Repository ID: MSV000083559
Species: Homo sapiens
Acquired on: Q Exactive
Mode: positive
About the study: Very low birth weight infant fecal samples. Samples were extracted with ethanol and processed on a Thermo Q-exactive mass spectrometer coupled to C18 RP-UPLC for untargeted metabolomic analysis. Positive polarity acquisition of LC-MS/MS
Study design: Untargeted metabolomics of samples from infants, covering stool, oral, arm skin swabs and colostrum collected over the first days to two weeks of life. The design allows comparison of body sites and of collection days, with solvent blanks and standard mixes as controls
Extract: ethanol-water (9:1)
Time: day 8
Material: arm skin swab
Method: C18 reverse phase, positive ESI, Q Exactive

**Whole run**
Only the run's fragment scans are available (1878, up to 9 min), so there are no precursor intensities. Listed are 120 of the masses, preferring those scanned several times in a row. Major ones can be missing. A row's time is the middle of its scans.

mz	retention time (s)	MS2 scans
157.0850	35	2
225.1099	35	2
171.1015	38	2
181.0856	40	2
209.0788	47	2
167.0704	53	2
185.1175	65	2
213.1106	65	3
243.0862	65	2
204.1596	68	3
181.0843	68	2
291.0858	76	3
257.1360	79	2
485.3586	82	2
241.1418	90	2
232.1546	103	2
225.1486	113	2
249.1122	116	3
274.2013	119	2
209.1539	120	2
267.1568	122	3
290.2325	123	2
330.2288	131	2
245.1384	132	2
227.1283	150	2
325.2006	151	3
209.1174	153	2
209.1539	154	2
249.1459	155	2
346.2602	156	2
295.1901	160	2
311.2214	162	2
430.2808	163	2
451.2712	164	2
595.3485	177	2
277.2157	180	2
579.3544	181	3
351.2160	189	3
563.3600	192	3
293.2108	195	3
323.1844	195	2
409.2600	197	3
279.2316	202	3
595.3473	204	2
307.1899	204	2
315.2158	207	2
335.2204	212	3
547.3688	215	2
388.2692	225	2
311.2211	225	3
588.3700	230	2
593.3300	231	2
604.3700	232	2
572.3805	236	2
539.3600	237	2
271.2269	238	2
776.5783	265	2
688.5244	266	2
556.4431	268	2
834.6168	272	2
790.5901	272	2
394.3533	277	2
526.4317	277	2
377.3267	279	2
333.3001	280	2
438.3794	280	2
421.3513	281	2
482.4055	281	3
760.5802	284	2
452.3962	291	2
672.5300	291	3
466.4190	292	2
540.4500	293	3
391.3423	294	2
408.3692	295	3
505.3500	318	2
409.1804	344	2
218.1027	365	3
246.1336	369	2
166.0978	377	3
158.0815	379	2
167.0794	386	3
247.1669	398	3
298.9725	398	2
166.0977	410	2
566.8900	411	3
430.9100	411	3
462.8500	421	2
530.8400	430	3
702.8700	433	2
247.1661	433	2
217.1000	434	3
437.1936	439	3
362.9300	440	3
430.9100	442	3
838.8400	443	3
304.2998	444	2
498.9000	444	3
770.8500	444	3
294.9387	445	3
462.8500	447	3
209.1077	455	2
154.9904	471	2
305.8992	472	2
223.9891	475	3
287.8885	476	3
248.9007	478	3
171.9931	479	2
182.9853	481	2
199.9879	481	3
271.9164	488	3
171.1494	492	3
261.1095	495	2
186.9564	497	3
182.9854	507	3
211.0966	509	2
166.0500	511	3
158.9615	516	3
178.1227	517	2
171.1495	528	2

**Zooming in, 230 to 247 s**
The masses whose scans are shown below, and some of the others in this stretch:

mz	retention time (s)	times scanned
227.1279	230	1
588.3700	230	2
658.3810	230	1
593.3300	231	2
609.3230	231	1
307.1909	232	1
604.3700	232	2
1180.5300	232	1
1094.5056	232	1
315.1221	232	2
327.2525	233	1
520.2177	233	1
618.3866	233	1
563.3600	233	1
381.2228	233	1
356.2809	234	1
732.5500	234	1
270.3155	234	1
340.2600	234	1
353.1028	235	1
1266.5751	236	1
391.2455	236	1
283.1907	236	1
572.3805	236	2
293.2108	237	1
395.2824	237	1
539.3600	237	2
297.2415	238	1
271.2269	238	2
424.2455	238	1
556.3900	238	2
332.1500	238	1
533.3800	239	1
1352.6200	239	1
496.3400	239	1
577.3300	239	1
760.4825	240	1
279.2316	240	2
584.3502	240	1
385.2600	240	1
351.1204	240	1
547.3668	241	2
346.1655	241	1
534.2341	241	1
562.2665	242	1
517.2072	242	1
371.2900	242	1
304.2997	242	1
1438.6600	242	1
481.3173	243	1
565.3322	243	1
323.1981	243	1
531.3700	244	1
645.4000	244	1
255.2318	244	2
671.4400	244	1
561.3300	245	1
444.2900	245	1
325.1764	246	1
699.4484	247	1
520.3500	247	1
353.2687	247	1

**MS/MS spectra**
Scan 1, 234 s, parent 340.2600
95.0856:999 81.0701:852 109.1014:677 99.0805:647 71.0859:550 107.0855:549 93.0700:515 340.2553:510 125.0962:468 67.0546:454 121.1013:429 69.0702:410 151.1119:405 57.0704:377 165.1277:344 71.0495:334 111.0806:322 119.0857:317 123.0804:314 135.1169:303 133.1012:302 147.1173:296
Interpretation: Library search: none. Formula candidates: C18H34N3O3+, score 0.38. By mass alone: 147.1173 C11H15+, 135.1169 C10H15+, 133.1012 C10H13+, 121.1013 C9H13+, 119.0857 C9H11+, 109.1014 C8H13+, 107.0855 C8H11+, 95.0856 C7H11+, 93.0700 C7H9+, 81.0701 C6H9+, 71.0859 C5H11+, 71.0495 C4H7O+, 69.0702 C5H9+, 67.0546 C5H7+, 57.0704 C4H9+.

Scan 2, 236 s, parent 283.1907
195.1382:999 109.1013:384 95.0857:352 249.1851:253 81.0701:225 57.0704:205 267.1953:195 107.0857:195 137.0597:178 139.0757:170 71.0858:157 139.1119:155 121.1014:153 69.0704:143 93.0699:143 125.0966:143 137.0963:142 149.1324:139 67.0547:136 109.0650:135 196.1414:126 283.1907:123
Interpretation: Likely formula C16H26O4 ([M+H]+, ion C16H27O4+).
Assigned peaks:
- 283.1907 C16H27O4+ (precursor)
- 195.1382 C12H19O2+ (C4H8O2 lost)
- 149.1324 C11H17+ (C5H10O4 lost)
- 139.1119 C9H15O+ (C7H12O3 lost)
- 139.0757 C8H11O2+ (C8H16O2 lost)
- 137.0963 C9H13O+ (C7H14O3 lost)
- 137.0597 C8H9O2+ (C8H18O2 lost)
- 125.0966 C8H13O+ (C8H14O3 lost)
- 121.1014 C9H13+ (C7H14O4 lost)
- 109.1013 C8H13+ (C8H14O4 lost)
- 109.0650 C7H9O+ (C9H18O3 lost)
- 107.0857 C8H11+ (C8H16O4 lost)
- 95.0857 C7H11+ (C9H16O4 lost)
- 93.0699 C7H9+ (C9H18O4 lost)
- 81.0701 C6H9+
- 71.0858 C5H11+
- 69.0704 C5H9+
- 67.0547 C5H7+
- 57.0704 C4H9+

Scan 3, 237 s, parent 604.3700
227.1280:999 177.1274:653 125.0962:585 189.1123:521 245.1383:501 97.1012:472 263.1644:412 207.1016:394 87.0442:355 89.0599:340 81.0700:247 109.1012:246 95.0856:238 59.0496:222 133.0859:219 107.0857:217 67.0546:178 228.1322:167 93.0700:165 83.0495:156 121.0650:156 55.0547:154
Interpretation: Best ion formula, uncertain: C30H54NO11+.
Assigned peaks:
- 263.1644 C16H23O3+
- 245.1383 C12H21O5+
- 227.1280 C12H19O4+
- 207.1016 C12H15O3+
- 189.1123 C9H17O4+
- 177.1274 C12H17O+
- 133.0859 C6H13O3+
- 125.0962 C8H13O+
- 121.0650 C8H9O+
- 109.1012 C8H13+
- 107.0857 C8H11+
- 97.1012 C7H13+
- 95.0856 C7H11+
- 93.0700 C7H9+
- 89.0599 C4H9O2+
- 87.0442 C4H7O2+
- 83.0495 C5H7O+
- 81.0700 C6H9+
- 67.0546 C5H7+
- 59.0496 C3H7O+
- 55.0547 C4H7+

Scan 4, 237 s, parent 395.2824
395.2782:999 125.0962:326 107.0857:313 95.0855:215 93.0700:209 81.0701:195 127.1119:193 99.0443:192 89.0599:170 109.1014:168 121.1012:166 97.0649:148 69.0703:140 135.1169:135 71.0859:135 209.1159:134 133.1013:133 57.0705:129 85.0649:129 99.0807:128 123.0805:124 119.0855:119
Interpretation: Best ion formula, uncertain: C23H39O5+. A better scan would help confirm this.
Assigned peaks:
- 395.2782 C23H39O5+ (precursor)
- 135.1169 C10H15+
- 133.1013 C10H13+
- 127.1119 C8H15O+
- 125.0962 C8H13O+
- 121.1012 C9H13+
- 119.0855 C9H11+
- 109.1014 C8H13+
- 107.0857 C8H11+
- 99.0807 C6H11O+
- 99.0443 C5H7O2+
- 97.0649 C6H9O+
- 95.0855 C7H11+
- 93.0700 C7H9+
- 85.0649 C5H9O+
- 81.0701 C6H9+
- 71.0859 C5H11+
- 69.0703 C5H9+
- 57.0705 C4H9+

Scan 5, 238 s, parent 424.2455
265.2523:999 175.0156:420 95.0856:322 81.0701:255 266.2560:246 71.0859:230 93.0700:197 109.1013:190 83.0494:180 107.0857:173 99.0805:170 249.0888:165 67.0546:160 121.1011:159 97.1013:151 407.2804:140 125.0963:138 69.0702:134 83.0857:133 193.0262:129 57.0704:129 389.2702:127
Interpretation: Best ion formula, uncertain: C24H35NNaO4+. This ion alone may not settle the call.
Assigned peaks:
- 265.2523 C18H33O+ (C6H2NNaO3 lost)
- 249.0888 C15H14NaO2+ (C9H21NO2 lost)
- 193.0262 C11H6NaO2+
- 125.0963 C8H13O+
- 121.1011 C9H13+
- 109.1013 C8H13+
- 107.0857 C8H11+
- 99.0805 C6H11O+
- 97.1013 C7H13+
- 95.0856 C7H11+
- 93.0700 C7H9+
- 83.0857 C6H11+
- 83.0494 C5H7O+
- 81.0701 C6H9+
- 71.0859 C5H11+
- 69.0702 C5H9+
- 67.0546 C5H7+
- 57.0704 C4H9+

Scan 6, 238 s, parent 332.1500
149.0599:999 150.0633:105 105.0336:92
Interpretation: [M+NH4]+ of C18H18O5; best candidate, uncertain: Diethylene glycol dibenzoate, O=C(OCCOCCOC(=O)c1ccccc1)c1ccccc1.
Assigned peaks:
- 149.0599 C9H9O2+ (C9H13NO3 lost)
- 105.0336 C7H5O+
Candidates for C18H18O5 [M+NH4]+, with the chance of each:
- Diethylene glycol dibenzoate, O=C(OCCOCCOC(=O)c1ccccc1)c1ccccc1 (70%)
- other (30%)

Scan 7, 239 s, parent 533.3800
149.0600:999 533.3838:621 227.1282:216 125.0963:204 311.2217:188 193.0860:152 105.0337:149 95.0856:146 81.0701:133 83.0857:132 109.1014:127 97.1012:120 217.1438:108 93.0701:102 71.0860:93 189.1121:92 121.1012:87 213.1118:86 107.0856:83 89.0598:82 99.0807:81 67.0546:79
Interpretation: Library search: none. Formula candidates: C27H53N2O8+, score 0.18. By mass alone: 121.1012 C9H13+, 109.1014 C8H13+, 107.0856 C8H11+, 97.1012 C7H13+, 95.0856 C7H11+, 93.0701 C7H9+, 89.0598 C4H9O2+, 83.0857 C6H11+, 81.0701 C6H9+, 71.0860 C5H11+, 67.0546 C5H7+.

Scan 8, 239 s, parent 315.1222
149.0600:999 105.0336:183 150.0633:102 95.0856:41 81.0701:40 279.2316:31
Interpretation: Likely Diethylene glycol dibenzoate, O=C(OCCOCCOC(=O)c1ccccc1)c1ccccc1 (C18H18O5, [M+H]+).
Assigned peaks:
- 149.0600 C9H9O2+ (piece *CCOC(=O)c1ccccc1)
- 105.0336 C7H5O+ benzoyl
- 95.0856 C7H11+
Candidates for C18H18O5 [M+H]+, with the chance of each:
- Diethylene glycol dibenzoate, O=C(OCCOCCOC(=O)c1ccccc1)c1ccccc1 (83%)
- other (17%)

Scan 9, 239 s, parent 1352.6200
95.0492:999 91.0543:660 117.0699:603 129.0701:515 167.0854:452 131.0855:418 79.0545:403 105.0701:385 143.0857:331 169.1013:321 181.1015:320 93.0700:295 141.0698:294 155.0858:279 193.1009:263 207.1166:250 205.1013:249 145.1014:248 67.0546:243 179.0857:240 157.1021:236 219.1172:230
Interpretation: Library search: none. No confident formula. By mass alone: 169.1013 C13H13+, 157.1021 C12H13+, 155.0858 C12H11+, 145.1014 C11H13+, 143.0857 C11H11+, 141.0698 C11H9+, 131.0855 C10H11+, 129.0701 C10H9+, 117.0699 C9H9+, 105.0701 C8H9+, 93.0700 C7H9+, 91.0543 C7H7+, 79.0545 C6H7+, 67.0546 C5H7+. Often a marker: 91.0543 (benzyl or tropylium); isomers are possible.

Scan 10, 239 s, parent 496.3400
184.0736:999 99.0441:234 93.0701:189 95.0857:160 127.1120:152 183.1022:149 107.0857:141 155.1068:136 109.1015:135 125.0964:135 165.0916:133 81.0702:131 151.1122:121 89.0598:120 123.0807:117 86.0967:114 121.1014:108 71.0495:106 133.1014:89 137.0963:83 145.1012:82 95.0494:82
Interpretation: Composition C24H51NO7P+; not identified further. Likely class: Glycerophospholipids. A better scan would help confirm this.
Assigned peaks:
- 184.0736 C5H15NO4P+
- 183.1022 C10H15O3+
- 165.0916 C10H13O2+
- 155.1068 C9H15O2+
- 151.1122 C10H15O+
- 145.1012 C11H13+
- 137.0963 C9H13O+
- 133.1014 C10H13+
- 127.1120 C8H15O+
- 125.0964 C8H13O+
- 121.1014 C9H13+
- 109.1015 C8H13+
- 107.0857 C8H11+
- 99.0441 C5H7O2+
- 95.0857 C7H11+
- 95.0494 C6H7O+
- 93.0701 C7H9+
- 86.0967 C5H12N+
- 81.0702 C6H9+
- 71.0495 C4H7O+

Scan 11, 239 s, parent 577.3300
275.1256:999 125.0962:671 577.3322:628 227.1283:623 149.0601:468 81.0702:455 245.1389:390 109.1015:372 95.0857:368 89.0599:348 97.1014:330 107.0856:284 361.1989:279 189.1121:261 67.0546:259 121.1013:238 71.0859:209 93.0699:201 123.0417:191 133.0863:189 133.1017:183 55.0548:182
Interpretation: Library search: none. No confident formula. By mass alone: 133.1017 C10H13+, 133.0863 C6H13O3+, 121.1013 C9H13+, 109.1015 C8H13+, 107.0856 C8H11+, 97.1014 C7H13+, 95.0857 C7H11+, 93.0699 C7H9+, 89.0599 C4H9O2+, 81.0702 C6H9+, 71.0859 C5H11+, 67.0546 C5H7+, 55.0548 C4H7+. Often a marker: 133.0863 (polyethylene glycol unit), 89.0599 (polyethylene glycol unit); isomers are possible.

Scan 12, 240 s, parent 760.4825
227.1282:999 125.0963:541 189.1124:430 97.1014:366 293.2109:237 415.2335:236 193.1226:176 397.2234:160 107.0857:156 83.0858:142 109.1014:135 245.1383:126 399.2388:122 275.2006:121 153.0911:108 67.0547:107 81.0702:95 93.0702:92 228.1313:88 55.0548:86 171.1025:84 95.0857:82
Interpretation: Likely formula C39H66O13 ([M+NH4]+, ion C39H70NO13+).
Assigned peaks:
- 415.2335 C21H35O8+
- 399.2388 C21H35O7+
- 397.2234 C21H33O7+
- 293.2109 C18H29O3+
- 275.2006 C18H27O2+
- 245.1383 C12H21O5+
- 227.1282 C12H19O4+
- 193.1226 C12H17O2+
- 189.1124 C9H17O4+
- 171.1025 C9H15O3+
- 153.0911 C9H13O2+
- 125.0963 C8H13O+
- 109.1014 C8H13+
- 107.0857 C8H11+
- 97.1014 C7H13+
- 95.0857 C7H11+
- 93.0702 C7H9+
- 83.0858 C6H11+
- 81.0702 C6H9+
- 67.0547 C5H7+
- 55.0548 C4H7+

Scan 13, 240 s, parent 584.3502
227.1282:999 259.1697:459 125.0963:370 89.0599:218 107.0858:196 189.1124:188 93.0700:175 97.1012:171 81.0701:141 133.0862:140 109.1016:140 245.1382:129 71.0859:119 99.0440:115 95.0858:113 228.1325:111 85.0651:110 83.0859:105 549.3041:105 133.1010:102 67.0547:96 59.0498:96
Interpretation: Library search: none. No confident formula. By mass alone: 133.1010 C10H13+, 109.1016 C8H13+, 107.0858 C8H11+, 97.1012 C7H13+, 95.0858 C7H11+, 93.0700 C7H9+, 89.0599 C4H9O2+, 83.0859 C6H11+, 81.0701 C6H9+, 71.0859 C5H11+, 67.0547 C5H7+, 59.0498 C3H7O+. Often a marker: 89.0599 (polyethylene glycol unit); isomers are possible.

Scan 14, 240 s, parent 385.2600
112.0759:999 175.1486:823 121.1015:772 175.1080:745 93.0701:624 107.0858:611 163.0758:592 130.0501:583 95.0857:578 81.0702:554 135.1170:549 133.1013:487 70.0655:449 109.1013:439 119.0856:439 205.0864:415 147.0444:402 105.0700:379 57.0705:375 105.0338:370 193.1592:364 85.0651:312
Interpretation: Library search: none. No confident formula. By mass alone: 135.1170 C10H15+, 133.1013 C10H13+, 130.0501 C5H8NO3+, 121.1015 C9H13+, 119.0856 C9H11+, 109.1013 C8H13+, 107.0858 C8H11+, 105.0700 C8H9+, 95.0857 C7H11+, 93.0701 C7H9+, 81.0702 C6H9+, 70.0655 C4H8N+, 57.0705 C4H9+. Often a marker: 70.0655 (proline immonium); isomers are possible.

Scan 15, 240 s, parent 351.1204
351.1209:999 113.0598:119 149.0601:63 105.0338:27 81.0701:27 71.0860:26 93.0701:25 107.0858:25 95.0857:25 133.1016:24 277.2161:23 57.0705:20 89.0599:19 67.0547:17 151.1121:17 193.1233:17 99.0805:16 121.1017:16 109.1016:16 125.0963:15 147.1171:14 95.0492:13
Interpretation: [M+Na]+ of C19H20O5; best candidate, uncertain: 2-(2-benzoyloxyethoxy)ethyl 4-methylbenzoate, Cc1ccc(C(=O)OCCOCCOC(=O)c2ccccc2)cc1. Likely class: Benzene and substituted derivatives. This ion alone may not settle the call.
Assigned peaks:
- 351.1209 C19H20NaO5+ (precursor)
- 193.1233 C12H17O2+ (C7H3NaO3 lost)
- 151.1121 C10H15O+
- 149.0601 C9H9O2+
- 147.1171 C11H15+
- 133.1016 C10H13+
- 125.0963 C8H13O+
- 121.1017 C9H13+
- 113.0598 C6H9O2+
- 109.1016 C8H13+
- 107.0858 C8H11+
- 105.0338 C7H5O+
- 99.0805 C6H11O+
- 95.0857 C7H11+
- 95.0492 C6H7O+
- 93.0701 C7H9+
- 81.0701 C6H9+
- 71.0860 C5H11+
- 67.0547 C5H7+
- 57.0705 C4H9+

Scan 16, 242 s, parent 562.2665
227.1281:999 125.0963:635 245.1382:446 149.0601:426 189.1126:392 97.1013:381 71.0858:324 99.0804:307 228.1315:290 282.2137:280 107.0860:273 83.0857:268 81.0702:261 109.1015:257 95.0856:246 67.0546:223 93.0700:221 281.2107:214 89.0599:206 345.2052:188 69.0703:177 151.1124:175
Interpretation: Best ion formula, uncertain: C29H40NO10+.
Assigned peaks:
- 345.2052 C21H29O4+
- 281.2107 C17H29O3+
- 245.1382 C12H21O5+
- 227.1281 C12H19O4+
- 189.1126 C9H17O4+
- 151.1124 C10H15O+
- 149.0601 C9H9O2+
- 125.0963 C8H13O+
- 109.1015 C8H13+
- 107.0860 C8H11+
- 99.0804 C6H11O+
- 97.1013 C7H13+
- 95.0856 C7H11+
- 93.0700 C7H9+
- 89.0599 C4H9O2+
- 83.0857 C6H11+
- 81.0702 C6H9+
- 71.0858 C5H11+
- 69.0703 C5H9+
- 67.0546 C5H7+

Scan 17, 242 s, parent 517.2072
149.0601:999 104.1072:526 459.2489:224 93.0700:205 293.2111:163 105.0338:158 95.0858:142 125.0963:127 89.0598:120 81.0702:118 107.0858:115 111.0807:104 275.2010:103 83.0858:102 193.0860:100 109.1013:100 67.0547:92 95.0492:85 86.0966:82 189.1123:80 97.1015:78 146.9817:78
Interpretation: Best ion formula, uncertain: C27H33O10+.
Assigned peaks:
- 275.2010 C18H27O2+
- 193.0860 C11H13O3+
- 189.1123 C9H17O4+
- 149.0601 C9H9O2+
- 125.0963 C8H13O+
- 111.0807 C7H11O+
- 109.1013 C8H13+
- 107.0858 C8H11+
- 105.0338 C7H5O+
- 97.1015 C7H13+
- 95.0858 C7H11+
- 95.0492 C6H7O+
- 93.0700 C7H9+
- 89.0598 C4H9O2+
- 83.0858 C6H11+
- 81.0702 C6H9+
- 67.0547 C5H7+
Candidates for C27H32O10 [M+H]+, with the chance of each:
- O=C(CCCC(=O)OCCOCCOC(=O)c1ccccc1)OCCOCCOC(=O)c1ccccc1 (in silico) (11%)
- other (89%)

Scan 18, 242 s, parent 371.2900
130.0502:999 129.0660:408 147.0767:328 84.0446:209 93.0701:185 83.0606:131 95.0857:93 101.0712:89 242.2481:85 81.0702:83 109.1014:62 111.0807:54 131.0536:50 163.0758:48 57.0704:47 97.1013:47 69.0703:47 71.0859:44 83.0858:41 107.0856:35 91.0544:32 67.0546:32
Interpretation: Likely formula C20H38N2O4 ([M+H]+, ion C20H39N2O4+).
Assigned peaks:
- 242.2481 C15H32NO+ (C5H7NO3 lost)
- 163.0758 C10H11O2+
- 147.0767 C5H11N2O3+
- 130.0502 C5H8NO3+
- 129.0660 C5H9N2O2+
- 111.0807 C7H11O+
- 109.1014 C8H13+
- 101.0712 C4H9N2O+
- 97.1013 C7H13+
- 95.0857 C7H11+
- 93.0701 C7H9+
- 84.0446 C4H6NO+
- 83.0858 C6H11+
- 83.0606 C4H7N2+
- 81.0702 C6H9+
- 71.0859 C5H11+
- 69.0703 C5H9+
- 57.0704 C4H9+
Candidates for C20H38N2O4 [M+H]+, with the chance of each:
- 5-amino-5-oxo-2-(pentadecanoylamino)pentanoic acid, CCCCCCCCCCCCCCC(=O)NC(CCC(N)=O)C(=O)O (in silico) (9%)
- other (91%)

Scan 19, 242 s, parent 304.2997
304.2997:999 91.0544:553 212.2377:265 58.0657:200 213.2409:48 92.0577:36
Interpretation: Tentatively Benzododecinium, CCCCCCCCCCCC[N+](C)(C)Cc1ccccc1 or a related isomer (C21H38N, [M]+).
Assigned peaks:
- 304.2997 C21H38N+ (precursor)
- 212.2377 C14H30N+ (C7H8 lost)
- 91.0544 C7H7+
- 58.0657 C3H8N+

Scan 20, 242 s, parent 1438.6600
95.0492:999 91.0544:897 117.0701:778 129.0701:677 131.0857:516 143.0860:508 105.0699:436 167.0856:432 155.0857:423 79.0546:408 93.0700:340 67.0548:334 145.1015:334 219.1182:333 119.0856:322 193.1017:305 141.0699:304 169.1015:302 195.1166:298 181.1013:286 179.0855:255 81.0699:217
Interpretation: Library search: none. No confident formula. By mass alone: 169.1015 C13H13+, 155.0857 C12H11+, 145.1015 C11H13+, 143.0860 C11H11+, 141.0699 C11H9+, 131.0857 C10H11+, 129.0701 C10H9+, 119.0856 C9H11+, 117.0701 C9H9+, 105.0699 C8H9+, 93.0700 C7H9+, 91.0544 C7H7+, 81.0699 C6H9+, 79.0546 C6H7+, 67.0548 C5H7+. Often a marker: 91.0544 (benzyl or tropylium); isomers are possible.

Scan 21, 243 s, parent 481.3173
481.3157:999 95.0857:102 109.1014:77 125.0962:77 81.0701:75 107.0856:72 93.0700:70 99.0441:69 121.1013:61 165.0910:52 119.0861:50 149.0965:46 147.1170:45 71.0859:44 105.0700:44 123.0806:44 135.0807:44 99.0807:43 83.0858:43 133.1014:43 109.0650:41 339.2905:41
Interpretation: Composition C27H45O7+; not identified further. A better scan would help confirm this.
Assigned peaks:
- 481.3157 C27H45O7+ (precursor)
- 339.2905 C21H39O3+ (C6H6O4 lost)
- 165.0910 C10H13O2+
- 149.0965 C10H13O+
- 147.1170 C11H15+
- 135.0807 C9H11O+
- 133.1014 C10H13+
- 125.0962 C8H13O+
- 121.1013 C9H13+
- 119.0861 C9H11+
- 109.1014 C8H13+
- 109.0650 C7H9O+
- 107.0856 C8H11+
- 105.0700 C8H9+
- 99.0807 C6H11O+
- 99.0441 C5H7O2+
- 95.0857 C7H11+
- 93.0700 C7H9+
- 83.0858 C6H11+
- 81.0701 C6H9+
- 71.0859 C5H11+

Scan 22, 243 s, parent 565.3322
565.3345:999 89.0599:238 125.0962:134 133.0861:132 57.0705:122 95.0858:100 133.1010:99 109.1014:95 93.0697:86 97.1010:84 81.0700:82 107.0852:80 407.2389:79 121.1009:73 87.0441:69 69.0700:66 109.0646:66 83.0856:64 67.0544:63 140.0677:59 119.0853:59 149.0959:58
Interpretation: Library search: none. No confident formula. By mass alone: 133.1010 C10H13+, 121.1009 C9H13+, 119.0853 C9H11+, 109.1014 C8H13+, 107.0852 C8H11+, 97.1010 C7H13+, 95.0858 C7H11+, 93.0697 C7H9+, 89.0599 C4H9O2+, 87.0441 C4H7O2+, 83.0856 C6H11+, 81.0700 C6H9+, 69.0700 C5H9+, 67.0544 C5H7+, 57.0705 C4H9+. Often a marker: 89.0599 (polyethylene glycol unit); isomers are possible.

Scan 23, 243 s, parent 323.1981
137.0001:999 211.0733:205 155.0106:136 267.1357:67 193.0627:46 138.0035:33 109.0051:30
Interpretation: Likely butyl 3-dibutoxyphosphorylpropanoate, CCCCOC(=O)CCP(=O)(OCCCC)OCCCC (C15H31O5P, [M+H]+).
Assigned peaks:
- 267.1357 C11H24O5P+ (C4H8 lost)
- 211.0733 C7H16O5P+ (C8H16 lost)
- 193.0627 C7H14O4P+ (C8H18O lost)
- 155.0106 C3H8O5P+ (C12H24 lost)
- 137.0001 C3H6O4P+ (C12H26O lost)
Candidates for C15H31O5P [M+H]+, with the chance of each:
- butyl 3-dibutoxyphosphorylpropanoate, CCCCOC(=O)CCP(=O)(OCCCC)OCCCC (73%)
- other (27%)

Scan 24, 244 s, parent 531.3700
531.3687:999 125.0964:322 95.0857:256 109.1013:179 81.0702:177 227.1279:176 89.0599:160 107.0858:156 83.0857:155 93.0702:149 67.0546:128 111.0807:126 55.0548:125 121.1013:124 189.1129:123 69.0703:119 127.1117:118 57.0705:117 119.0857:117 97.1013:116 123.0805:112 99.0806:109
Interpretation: Best ion formula, uncertain: C32H51O6+.
Assigned peaks:
- 531.3687 C32H51O6+ (precursor)
- 227.1279 C12H19O4+
- 189.1129 C9H17O4+
- 127.1117 C8H15O+
- 125.0964 C8H13O+
- 121.1013 C9H13+
- 119.0857 C9H11+
- 111.0807 C7H11O+
- 109.1013 C8H13+
- 107.0858 C8H11+
- 99.0806 C6H11O+
- 97.1013 C7H13+
- 95.0857 C7H11+
- 93.0702 C7H9+
- 83.0857 C6H11+
- 81.0702 C6H9+
- 69.0703 C5H9+
- 67.0546 C5H7+
- 57.0705 C4H9+
- 55.0548 C4H7+

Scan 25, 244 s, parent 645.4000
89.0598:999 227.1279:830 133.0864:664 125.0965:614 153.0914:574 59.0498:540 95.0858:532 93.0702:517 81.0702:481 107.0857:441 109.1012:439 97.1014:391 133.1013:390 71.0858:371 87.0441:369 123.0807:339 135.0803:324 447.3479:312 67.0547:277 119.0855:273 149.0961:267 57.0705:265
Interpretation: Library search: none. Formula candidates: C37H57O9+, score 0.21. By mass alone: 133.1013 C10H13+, 133.0864 C6H13O3+, 125.0965 C8H13O+, 119.0855 C9H11+, 109.1012 C8H13+, 107.0857 C8H11+, 97.1014 C7H13+, 95.0858 C7H11+, 93.0702 C7H9+, 89.0598 C4H9O2+, 87.0441 C4H7O2+, 81.0702 C6H9+, 71.0858 C5H11+, 67.0547 C5H7+, 59.0498 C3H7O+, 57.0705 C4H9+. Often a marker: 133.0864 (polyethylene glycol unit), 89.0598 (polyethylene glycol unit); isomers are possible.

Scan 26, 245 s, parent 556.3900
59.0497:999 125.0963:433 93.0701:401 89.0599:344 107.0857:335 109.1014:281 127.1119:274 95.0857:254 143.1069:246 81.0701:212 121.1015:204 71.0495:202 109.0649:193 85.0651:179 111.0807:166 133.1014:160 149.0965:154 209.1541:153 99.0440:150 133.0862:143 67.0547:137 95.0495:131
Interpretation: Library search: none. No confident formula. By mass alone: 133.1014 C10H13+, 121.1015 C9H13+, 109.1014 C8H13+, 107.0857 C8H11+, 95.0857 C7H11+, 93.0701 C7H9+, 89.0599 C4H9O2+, 81.0701 C6H9+, 71.0495 C4H7O+, 67.0547 C5H7+, 59.0497 C3H7O+. Often a marker: 89.0599 (polyethylene glycol unit); isomers are possible.

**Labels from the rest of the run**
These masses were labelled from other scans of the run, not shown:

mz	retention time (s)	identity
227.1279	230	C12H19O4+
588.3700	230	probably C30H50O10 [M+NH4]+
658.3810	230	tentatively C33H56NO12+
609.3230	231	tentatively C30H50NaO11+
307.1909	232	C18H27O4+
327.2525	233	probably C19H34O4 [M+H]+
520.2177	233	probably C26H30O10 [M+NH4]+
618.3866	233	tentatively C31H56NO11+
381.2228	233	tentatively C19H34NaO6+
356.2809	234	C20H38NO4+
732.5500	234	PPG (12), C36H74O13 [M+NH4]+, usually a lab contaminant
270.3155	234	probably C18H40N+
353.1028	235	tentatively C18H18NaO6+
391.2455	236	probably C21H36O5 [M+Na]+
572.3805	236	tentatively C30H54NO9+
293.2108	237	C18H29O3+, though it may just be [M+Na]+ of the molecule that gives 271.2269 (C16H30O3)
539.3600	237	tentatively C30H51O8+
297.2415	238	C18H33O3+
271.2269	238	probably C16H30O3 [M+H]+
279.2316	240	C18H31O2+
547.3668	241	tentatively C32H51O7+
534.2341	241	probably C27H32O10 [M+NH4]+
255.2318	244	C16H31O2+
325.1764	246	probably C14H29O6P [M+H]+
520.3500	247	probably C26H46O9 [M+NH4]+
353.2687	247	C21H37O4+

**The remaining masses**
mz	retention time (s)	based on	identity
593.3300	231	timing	probably [M+Na]+ of the molecule that gives 588.3700 (C30H50O10)
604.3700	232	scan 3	tentatively C30H54NO11+
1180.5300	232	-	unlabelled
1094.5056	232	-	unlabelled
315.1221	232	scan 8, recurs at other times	likely Diethylene glycol dibenzoate, C18H18O5 [M+H]+, usually a lab contaminant (perhaps background, or a peak's tail)
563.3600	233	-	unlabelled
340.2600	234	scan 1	unlabelled
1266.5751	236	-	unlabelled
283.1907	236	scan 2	probably C16H26O4 [M+H]+
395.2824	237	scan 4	tentatively C23H39O5+
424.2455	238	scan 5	tentatively C24H35NNaO4+
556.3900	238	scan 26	unlabelled
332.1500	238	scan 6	tentatively Diethylene glycol dibenzoate, C18H18O5 [M+NH4]+, usually a lab contaminant
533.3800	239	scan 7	unlabelled
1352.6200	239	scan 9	unlabelled
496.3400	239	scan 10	probably C24H51NO7P+
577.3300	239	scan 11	unlabelled
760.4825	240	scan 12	probably C39H66O13 [M+NH4]+
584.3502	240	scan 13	unlabelled
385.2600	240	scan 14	unlabelled
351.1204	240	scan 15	tentatively 2-(2-benzoyloxyethoxy)ethyl 4-methylbenzoate, C19H20O5 [M+Na]+, usually a lab contaminant
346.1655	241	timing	probably [M+NH4]+ of the molecule that gives 351.1204 (tentatively 2-(2-benzoyloxyethoxy)ethyl 4-methylbenzoate), usually a lab contaminant
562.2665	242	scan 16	tentatively C29H40NO10+
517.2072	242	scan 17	tentatively C27H33O10+
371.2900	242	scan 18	probably C20H38N2O4 [M+H]+
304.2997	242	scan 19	tentatively Benzododecinium or an isomer, C21H38N [M]+, usually a lab contaminant
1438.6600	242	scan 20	unlabelled
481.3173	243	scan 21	probably C27H45O7+
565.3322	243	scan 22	unlabelled
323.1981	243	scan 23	likely butyl 3-dibutoxyphosphorylpropanoate, C15H31O5P [M+H]+, usually a lab contaminant
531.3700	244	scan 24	tentatively C32H51O6+
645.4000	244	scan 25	unlabelled
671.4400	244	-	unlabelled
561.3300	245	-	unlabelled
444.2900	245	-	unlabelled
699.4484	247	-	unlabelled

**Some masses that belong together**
- At 230 s, 2 masses probably come from one molecule, C30H50O10: 588.3700 [M+NH4]+ and 593.3300 [M+Na]+.
- At 240 s, 2 masses probably come from one molecule, tentatively 2-(2-benzoyloxyethoxy)ethyl 4-methylbenzoate (C19H20O5), usually a lab contaminant: 351.1204 [M+Na]+ and 346.1655 [M+NH4]+.